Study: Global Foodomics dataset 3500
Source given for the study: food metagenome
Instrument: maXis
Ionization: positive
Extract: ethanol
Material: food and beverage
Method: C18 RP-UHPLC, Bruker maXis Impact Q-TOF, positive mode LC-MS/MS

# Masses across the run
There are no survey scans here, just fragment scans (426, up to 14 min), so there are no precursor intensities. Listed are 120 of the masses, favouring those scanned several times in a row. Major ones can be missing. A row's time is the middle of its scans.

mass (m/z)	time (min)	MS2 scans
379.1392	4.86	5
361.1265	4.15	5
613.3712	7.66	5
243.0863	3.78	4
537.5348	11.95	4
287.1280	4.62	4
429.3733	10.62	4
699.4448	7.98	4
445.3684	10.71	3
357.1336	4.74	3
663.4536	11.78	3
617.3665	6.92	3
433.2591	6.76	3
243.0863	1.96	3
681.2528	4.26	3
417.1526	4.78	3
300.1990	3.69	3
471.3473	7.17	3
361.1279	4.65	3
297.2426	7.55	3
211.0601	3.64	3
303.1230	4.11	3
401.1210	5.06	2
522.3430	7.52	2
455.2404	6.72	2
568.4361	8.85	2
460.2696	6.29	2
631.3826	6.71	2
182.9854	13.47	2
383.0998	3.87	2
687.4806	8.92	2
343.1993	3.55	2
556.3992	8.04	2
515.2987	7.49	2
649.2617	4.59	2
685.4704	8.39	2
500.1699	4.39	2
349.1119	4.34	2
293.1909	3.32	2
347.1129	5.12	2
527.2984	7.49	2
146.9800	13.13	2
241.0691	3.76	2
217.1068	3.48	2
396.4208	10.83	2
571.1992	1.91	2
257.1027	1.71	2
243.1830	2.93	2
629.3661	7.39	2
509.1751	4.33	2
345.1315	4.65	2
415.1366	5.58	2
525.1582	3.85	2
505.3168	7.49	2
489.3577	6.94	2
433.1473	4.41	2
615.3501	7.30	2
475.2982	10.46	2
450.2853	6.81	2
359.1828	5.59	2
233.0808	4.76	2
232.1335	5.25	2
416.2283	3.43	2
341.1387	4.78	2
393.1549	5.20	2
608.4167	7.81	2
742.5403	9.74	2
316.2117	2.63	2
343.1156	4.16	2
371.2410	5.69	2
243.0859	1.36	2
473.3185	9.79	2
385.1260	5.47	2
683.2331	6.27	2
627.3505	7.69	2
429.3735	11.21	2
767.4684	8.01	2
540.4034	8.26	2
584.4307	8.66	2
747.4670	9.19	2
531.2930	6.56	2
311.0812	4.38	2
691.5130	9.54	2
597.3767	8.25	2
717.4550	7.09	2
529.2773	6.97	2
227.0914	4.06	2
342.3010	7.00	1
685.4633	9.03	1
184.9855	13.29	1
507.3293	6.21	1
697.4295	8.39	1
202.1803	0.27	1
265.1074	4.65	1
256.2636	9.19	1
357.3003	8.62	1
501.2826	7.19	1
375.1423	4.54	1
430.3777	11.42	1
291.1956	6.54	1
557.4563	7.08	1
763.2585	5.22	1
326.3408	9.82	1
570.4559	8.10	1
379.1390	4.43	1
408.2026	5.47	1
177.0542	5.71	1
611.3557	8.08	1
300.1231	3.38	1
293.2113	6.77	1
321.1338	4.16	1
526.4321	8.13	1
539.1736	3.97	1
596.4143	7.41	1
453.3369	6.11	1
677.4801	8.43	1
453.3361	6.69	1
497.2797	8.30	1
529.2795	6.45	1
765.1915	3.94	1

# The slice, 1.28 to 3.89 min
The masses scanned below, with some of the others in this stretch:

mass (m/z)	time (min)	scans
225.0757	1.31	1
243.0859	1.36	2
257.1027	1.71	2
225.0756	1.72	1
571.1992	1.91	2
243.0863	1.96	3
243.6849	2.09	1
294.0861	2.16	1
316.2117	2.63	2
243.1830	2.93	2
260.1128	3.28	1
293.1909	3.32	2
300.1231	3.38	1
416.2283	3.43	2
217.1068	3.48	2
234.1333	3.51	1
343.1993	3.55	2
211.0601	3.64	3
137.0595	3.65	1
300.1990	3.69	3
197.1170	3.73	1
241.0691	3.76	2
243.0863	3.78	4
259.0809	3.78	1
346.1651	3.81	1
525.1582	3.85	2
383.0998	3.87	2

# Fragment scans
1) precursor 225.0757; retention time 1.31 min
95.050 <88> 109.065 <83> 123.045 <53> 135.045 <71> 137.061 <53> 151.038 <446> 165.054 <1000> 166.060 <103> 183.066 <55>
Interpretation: The ion is C11H13O5+. This ion alone may not settle the call. Estimated probability 0.95.
Assigned peaks:
- m/z 183.066 C9H11O4+ (loss of C2H2O)
- m/z 165.054 C9H9O3+ (loss of C2H4O2)
- m/z 109.065 C7H9O+ (loss of C4H4O4)

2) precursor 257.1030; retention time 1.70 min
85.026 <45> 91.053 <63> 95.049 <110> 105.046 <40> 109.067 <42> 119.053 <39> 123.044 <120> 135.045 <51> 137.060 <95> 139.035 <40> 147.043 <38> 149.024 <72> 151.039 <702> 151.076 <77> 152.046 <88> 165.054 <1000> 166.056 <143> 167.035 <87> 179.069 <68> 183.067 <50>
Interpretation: By mass alone: 151.076 C9H11O2+. Formula candidates: C12H17O6+ 0.20. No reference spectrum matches.

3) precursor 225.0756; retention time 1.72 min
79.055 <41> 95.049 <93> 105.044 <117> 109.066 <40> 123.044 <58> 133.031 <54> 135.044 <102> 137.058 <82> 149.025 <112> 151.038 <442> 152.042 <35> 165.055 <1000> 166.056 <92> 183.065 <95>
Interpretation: The ion is C11H13O5+. Estimated probability 1.00.
Candidates for C11H14O6 [M+H-H2O]+, with the chance of each:
- Elenolic acid, COC(=O)C1=COC(C)C(C=O)C1CC(=O)O (15%)
- none of these (85%)
Assigned peaks:
- m/z 183.065 C9H11O4+ (loss of C2H2O)
- m/z 165.055 C9H9O3+ (loss of C2H4O2)
- m/z 151.038 C8H7O3+ (loss of C3H6O2)
- m/z 135.044 C8H7O2+ (loss of C3H6O3)
- m/z 123.044 C7H7O2+ (loss of C4H6O3)
- m/z 95.049 C6H7O+ (loss of C5H6O4)

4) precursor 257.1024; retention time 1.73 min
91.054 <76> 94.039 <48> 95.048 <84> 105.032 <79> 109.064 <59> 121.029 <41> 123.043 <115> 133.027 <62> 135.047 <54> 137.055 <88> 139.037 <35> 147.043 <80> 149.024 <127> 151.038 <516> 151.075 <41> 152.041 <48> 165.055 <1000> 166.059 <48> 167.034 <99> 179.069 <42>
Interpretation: Likely formula C12H16O6 ([M+H]+, ion C12H17O6+). Estimated probability 0.96.
Candidates for C12H16O6 [M+H]+, with the chance of each:
- C=CC1C(O)OC=C(C(=O)OC)C1CC(=O)OC (in silico) (4%)
- COC=C1C(=O)OC(OC)C2C(C)OC(=O)CC12 (4%)
- COC(=O)CC1C(C(=O)OC)=COC(C)C1C=O (4%)
- none of these (88%)
Assigned peaks:
- m/z 179.069 C10H11O3+ (loss of C2H6O3)
- m/z 167.034 C8H7O4+ (loss of C4H10O2)
- m/z 165.055 C9H9O3+ (loss of C3H8O3)
- m/z 151.075 C9H11O2+ (loss of C3H6O4)
- m/z 151.038 C8H7O3+ (loss of C4H10O3)
- m/z 147.043 C9H7O2+
- m/z 121.029 C7H5O2+ (loss of C5H12O4)
- m/z 109.064 C7H9O+ (loss of C5H8O5)
- m/z 95.048 C6H7O+ (loss of C6H10O5)
- m/z 91.054 C7H7+ (loss of C5H10O6)

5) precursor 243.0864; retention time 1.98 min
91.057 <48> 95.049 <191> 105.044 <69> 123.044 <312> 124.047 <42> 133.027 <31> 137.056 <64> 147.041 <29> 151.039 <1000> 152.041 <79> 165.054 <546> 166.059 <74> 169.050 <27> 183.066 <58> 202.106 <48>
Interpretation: Likely formula C11H14O6 ([M+H]+, ion C11H15O6+). Estimated probability 0.97.
Candidates for C11H14O6 [M+H]+, with the chance of each:
- Elenolic acid, COC(=O)C1=COC(C)C(C=O)C1CC(=O)O (12%)
- CC=C1C(O)OC=C(C(=O)OC)C1CC(=O)O (in silico) (4%)
- none of these (84%)
Assigned peaks:
- m/z 183.066 C9H11O4+ (loss of C2H4O2)
- m/z 165.054 C9H9O3+ (loss of C2H6O3)
- m/z 151.039 C8H7O3+ (loss of C3H8O3)
- m/z 123.044 C7H7O2+ (loss of C4H8O4)
- m/z 95.049 C6H7O+ (loss of C5H8O5)

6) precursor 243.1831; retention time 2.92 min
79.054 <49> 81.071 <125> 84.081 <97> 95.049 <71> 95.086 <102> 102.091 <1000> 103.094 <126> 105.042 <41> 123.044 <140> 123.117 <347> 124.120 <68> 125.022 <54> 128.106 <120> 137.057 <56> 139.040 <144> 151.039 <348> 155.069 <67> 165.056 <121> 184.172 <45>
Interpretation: By mass alone: 123.117 C9H15+, 95.086 C7H11+, 84.081 C5H10N+. No formula scored well. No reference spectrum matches.

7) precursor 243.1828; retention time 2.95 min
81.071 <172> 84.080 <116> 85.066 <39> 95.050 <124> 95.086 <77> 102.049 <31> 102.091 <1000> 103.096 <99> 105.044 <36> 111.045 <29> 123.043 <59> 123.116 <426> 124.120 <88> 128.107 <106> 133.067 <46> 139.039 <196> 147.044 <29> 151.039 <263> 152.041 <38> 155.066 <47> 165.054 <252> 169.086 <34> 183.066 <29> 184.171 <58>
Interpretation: By mass alone: 128.107 C7H14NO+, 123.116 C9H15+, 102.091 C5H12NO+. No formula scored well. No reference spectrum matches.

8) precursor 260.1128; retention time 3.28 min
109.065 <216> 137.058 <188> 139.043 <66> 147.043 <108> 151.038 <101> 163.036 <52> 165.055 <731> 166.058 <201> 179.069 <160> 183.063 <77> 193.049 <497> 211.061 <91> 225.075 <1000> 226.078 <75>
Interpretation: The ion is C11H18NO6+. Estimated probability 0.96.
Candidates for C11H14O6 [M+NH4]+, with the chance of each:
- COC(=O)C1=COC(O)C2C1C(O)C1OC12C (13%)
- none of these (87%)
Assigned peaks:
- m/z 225.075 C11H13O5+ (loss of H2O + NH3)
- m/z 211.061 C10H11O5+
- m/z 193.049 C10H9O4+
- m/z 179.069 C10H11O3+
- m/z 165.055 C9H9O3+
- m/z 147.043 C9H7O2+
- m/z 109.065 C7H9O+ (loss of C4H9NO5)

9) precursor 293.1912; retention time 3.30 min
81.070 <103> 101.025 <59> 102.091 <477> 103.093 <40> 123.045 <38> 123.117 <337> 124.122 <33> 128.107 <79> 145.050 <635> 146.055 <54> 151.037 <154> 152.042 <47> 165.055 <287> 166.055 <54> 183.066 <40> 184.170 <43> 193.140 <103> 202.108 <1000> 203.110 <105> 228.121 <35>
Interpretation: By mass alone: 128.107 C7H14NO+, 123.117 C9H15+, 102.091 C5H12NO+, 81.070 C6H9+. No formula scored well. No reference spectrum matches.

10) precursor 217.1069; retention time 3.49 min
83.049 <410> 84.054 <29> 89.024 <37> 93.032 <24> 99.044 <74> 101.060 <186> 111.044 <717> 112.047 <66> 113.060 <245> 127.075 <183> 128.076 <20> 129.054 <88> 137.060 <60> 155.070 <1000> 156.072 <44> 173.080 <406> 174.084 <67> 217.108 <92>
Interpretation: The ion is C10H17O5+. Estimated probability 0.99.
Assigned peaks:
- m/z 217.108 C10H17O5+ precursor
- m/z 173.080 C8H13O4+ (loss of C2H4O)
- m/z 155.070 C8H11O3+ (loss of C2H6O2)
- m/z 137.060 C8H9O2+
- m/z 129.054 C6H9O3+ (loss of C4H8O2)
- m/z 127.075 C7H11O2+ (loss of C3H6O3)
- m/z 113.060 C6H9O2+ (loss of C4H8O3)
- m/z 111.044 C6H7O2+ (loss of C4H10O3)
- m/z 101.060 C5H9O2+ (loss of C5H8O3)
- m/z 99.044 C5H7O2+ (loss of C5H10O3)
- m/z 83.049 C5H7O+ (loss of C5H10O4)

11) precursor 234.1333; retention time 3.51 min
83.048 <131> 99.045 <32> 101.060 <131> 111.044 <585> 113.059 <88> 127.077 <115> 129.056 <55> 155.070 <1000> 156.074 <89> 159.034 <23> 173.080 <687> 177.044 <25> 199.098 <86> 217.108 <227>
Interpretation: The ion is C10H20NO5+. Estimated probability 1.00.
Assigned peaks:
- m/z 217.108 C10H17O5+ (loss of NH3)
- m/z 173.080 C8H13O4+ (loss of C2H7NO)
- m/z 155.070 C8H11O3+
- m/z 113.059 C6H9O2+ (loss of C4H11NO3)
- m/z 111.044 C6H7O2+
- m/z 101.060 C5H9O2+ (loss of C5H11NO3)
- m/z 83.048 C5H7O+ (loss of C5H13NO4)

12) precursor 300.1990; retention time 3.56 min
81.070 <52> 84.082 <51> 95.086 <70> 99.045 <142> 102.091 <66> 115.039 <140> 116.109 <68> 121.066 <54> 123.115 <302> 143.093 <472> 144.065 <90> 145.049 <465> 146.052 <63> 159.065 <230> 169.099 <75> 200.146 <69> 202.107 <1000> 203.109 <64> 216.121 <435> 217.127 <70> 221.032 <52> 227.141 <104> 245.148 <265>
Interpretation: By mass alone: 95.086 C7H11+, 81.070 C6H9+. No formula scored well. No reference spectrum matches.

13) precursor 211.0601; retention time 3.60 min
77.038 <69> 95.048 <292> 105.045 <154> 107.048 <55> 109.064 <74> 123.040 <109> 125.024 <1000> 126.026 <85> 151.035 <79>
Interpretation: Ion formula probably C10H11O5+. This spectrum alone may not be enough to confirm it. Estimated probability 0.83.
Assigned peaks:
- m/z 125.024 C6H5O3+ (loss of C4H6O2)
- m/z 109.064 C7H9O+ (loss of C3H2O4)
- m/z 107.048 C7H7O+ (loss of C3H4O4)
- m/z 77.038 C6H5+ (loss of C4H6O5)

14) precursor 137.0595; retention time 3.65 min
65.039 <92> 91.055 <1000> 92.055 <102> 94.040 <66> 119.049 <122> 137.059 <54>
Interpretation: The ion is C8H9O2+. Estimated probability 1.00.
Assigned peaks:
- m/z 137.059 C8H9O2+ precursor
- m/z 119.049 C8H7O+ (loss of H2O)
- m/z 91.055 C7H7+ (loss of CH2O2)
- m/z 65.039 C5H5+ (loss of C3H4O2)

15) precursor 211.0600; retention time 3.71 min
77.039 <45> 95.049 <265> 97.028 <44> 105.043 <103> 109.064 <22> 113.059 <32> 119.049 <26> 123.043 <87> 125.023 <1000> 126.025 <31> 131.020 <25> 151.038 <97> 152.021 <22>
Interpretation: The ion is C10H11O5+. Estimated probability 1.00.
Assigned peaks:
- m/z 151.038 C8H7O3+ (loss of C2H4O2)
- m/z 125.023 C6H5O3+ (loss of C4H6O2)
- m/z 123.043 C7H7O2+ (loss of C3H4O3)
- m/z 97.028 C5H5O2+ (loss of C5H6O3)
- m/z 95.049 C6H7O+ (loss of C4H4O4)
- m/z 77.039 C6H5+ (loss of C4H6O5)

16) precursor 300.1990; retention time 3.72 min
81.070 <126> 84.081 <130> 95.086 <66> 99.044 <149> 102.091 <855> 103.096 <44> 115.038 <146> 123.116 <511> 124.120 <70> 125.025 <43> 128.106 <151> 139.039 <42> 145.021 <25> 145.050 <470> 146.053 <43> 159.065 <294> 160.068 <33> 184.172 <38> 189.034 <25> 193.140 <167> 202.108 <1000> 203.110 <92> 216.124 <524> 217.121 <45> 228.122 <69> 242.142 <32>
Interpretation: Likely magnesium adduct ion: MgC12H31NO4Na+. Estimated probability 0.56.

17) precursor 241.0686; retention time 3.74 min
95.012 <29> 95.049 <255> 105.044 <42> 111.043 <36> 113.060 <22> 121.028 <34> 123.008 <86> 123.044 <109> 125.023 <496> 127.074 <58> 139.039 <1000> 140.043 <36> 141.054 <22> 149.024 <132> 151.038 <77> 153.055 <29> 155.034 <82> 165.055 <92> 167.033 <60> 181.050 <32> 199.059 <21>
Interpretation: Ion formula probably C9H14NaO6+. This ion alone may not settle the call. Estimated probability 0.79.
Assigned peaks:
- m/z 167.033 C8H7O4+
- m/z 165.055 C9H9O3+
- m/z 155.034 C7H7O4+
- m/z 151.038 C8H7O3+
- m/z 149.024 C8H5O3+
- m/z 139.039 C7H7O3+
- m/z 125.023 C6H5O3+
- m/z 123.044 C7H7O2+
- m/z 95.049 C6H7O+ (loss of C3H7NaO5)

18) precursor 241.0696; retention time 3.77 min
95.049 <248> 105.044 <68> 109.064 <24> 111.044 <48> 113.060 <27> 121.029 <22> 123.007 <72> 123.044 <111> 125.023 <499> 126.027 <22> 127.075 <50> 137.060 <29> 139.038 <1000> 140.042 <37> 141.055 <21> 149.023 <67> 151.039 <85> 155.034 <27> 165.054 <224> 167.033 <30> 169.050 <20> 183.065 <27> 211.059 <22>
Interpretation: By mass alone: 123.044 C7H7O2+, 105.044 C6H5N2+, 95.049 C6H7O+. No formula scored well. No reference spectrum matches. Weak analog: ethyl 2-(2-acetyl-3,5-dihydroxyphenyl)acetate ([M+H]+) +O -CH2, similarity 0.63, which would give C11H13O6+.

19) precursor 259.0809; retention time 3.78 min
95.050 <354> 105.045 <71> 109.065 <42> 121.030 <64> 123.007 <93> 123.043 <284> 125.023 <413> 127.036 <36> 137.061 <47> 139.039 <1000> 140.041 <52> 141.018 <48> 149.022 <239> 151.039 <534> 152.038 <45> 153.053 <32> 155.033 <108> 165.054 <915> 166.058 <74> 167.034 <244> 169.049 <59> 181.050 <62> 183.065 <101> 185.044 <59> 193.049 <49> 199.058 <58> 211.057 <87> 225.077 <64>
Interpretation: Likely formula C11H14O7 ([M+H]+, ion C11H15O7+). Estimated probability 0.78.
Assigned peaks:
- m/z 193.049 C10H9O4+
- m/z 185.044 C8H9O5+ (loss of C3H6O2)
- m/z 183.065 C9H11O4+ (loss of C2H4O3)
- m/z 181.050 C9H9O4+ (loss of C2H6O3)
- m/z 169.049 C8H9O4+ (loss of C3H6O3)
- m/z 167.034 C8H7O4+ (loss of C3H8O3)
- m/z 165.054 C9H9O3+ (loss of C2H6O4)
- m/z 151.039 C8H7O3+ (loss of C3H8O4)
- m/z 141.018 C6H5O4+ (loss of C5H10O3)
- m/z 139.039 C7H7O3+ (loss of C4H8O4)
- m/z 125.023 C6H5O3+ (loss of C5H10O4)
- m/z 123.043 C7H7O2+ (loss of C4H8O5)
- m/z 109.065 C7H9O+ (loss of C4H6O6)
- m/z 95.050 C6H7O+ (loss of C5H8O6)

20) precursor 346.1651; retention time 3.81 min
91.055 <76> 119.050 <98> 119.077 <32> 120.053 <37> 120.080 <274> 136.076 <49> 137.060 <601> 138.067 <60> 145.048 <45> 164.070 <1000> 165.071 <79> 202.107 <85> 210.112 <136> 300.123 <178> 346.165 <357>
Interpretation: Likely formula C19H23NO5 ([M+H]+, ion C19H24NO5+). Estimated probability 0.91.
Candidates for C19H23NO5 [M+H]+, with the chance of each:
- Tretoquinol, COc1cc(CC2NCCc3cc(O)c(O)cc32)cc(OC)c1OC (37%)
- none of these (63%)
Assigned peaks:
- m/z 346.165 C19H24NO5+ precursor
- m/z 300.123 C17H18NO4+ (loss of C2H6O)
- m/z 210.112 C11H16NO3+ (loss of C8H8O2)
- m/z 202.107 C9H16NO4+ (loss of C10H8O)
- m/z 164.070 C9H10NO2+ (loss of C10H14O3)
- m/z 137.060 C8H9O2+
- m/z 136.076 C8H10NO+
- m/z 120.080 C8H10N+
- m/z 91.055 C7H7+

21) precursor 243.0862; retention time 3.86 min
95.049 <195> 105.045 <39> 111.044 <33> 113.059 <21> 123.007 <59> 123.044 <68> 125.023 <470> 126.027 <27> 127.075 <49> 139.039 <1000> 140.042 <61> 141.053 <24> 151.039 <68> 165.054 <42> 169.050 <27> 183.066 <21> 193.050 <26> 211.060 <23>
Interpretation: Likely formula C11H14O6 ([M+H]+, ion C11H15O6+). Estimated probability 0.98.
Candidates for C11H14O6 [M+H]+, with the chance of each:
- Elenolic acid, COC(=O)C1=COC(C)C(C=O)C1CC(=O)O (18%)
- COC(=O)C1=COC(O)C2C(C)OC(=O)CC12 (10%)
- none of these (72%)
Assigned peaks:
- m/z 165.054 C9H9O3+ (loss of C2H6O3)
- m/z 151.039 C8H7O3+ (loss of C3H8O3)
- m/z 139.039 C7H7O3+ (loss of C4H8O3)
- m/z 127.075 C7H11O2+ (loss of C4H4O4)
- m/z 125.023 C6H5O3+ (loss of C5H10O3)
- m/z 123.044 C7H7O2+ (loss of C4H8O4)
- m/z 95.049 C6H7O+ (loss of C5H8O5)

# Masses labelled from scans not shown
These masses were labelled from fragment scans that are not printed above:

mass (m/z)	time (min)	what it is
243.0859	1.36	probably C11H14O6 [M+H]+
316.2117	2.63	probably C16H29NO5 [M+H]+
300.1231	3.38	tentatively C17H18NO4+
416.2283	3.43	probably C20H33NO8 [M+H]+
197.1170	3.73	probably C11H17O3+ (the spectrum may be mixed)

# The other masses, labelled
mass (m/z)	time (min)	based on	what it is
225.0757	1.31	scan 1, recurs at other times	probably C11H13O5+ (perhaps background, or a peak's tail)
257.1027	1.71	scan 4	probably C12H16O6 [M+H]+
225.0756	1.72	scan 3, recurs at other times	C11H13O5+ (perhaps background, or a peak's tail)
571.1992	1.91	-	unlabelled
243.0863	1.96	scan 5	probably C11H14O6 [M+H]+
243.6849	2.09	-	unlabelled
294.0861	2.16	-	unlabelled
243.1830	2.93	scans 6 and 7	unlabelled
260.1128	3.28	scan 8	C11H18NO6+
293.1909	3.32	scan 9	unlabelled
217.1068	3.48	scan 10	C10H17O5+
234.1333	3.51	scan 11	C10H20NO5+
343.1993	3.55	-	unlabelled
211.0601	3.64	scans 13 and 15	tentatively C10H11O5+
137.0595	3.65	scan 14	C8H9O2+
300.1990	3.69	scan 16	probably a magnesium adduct ion
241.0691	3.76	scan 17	tentatively C9H14NaO6+
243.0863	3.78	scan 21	probably C11H14O6 [M+H]+
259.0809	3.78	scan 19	probably C11H14O7 [M+H]+
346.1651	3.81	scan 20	probably C19H23NO5 [M+H]+
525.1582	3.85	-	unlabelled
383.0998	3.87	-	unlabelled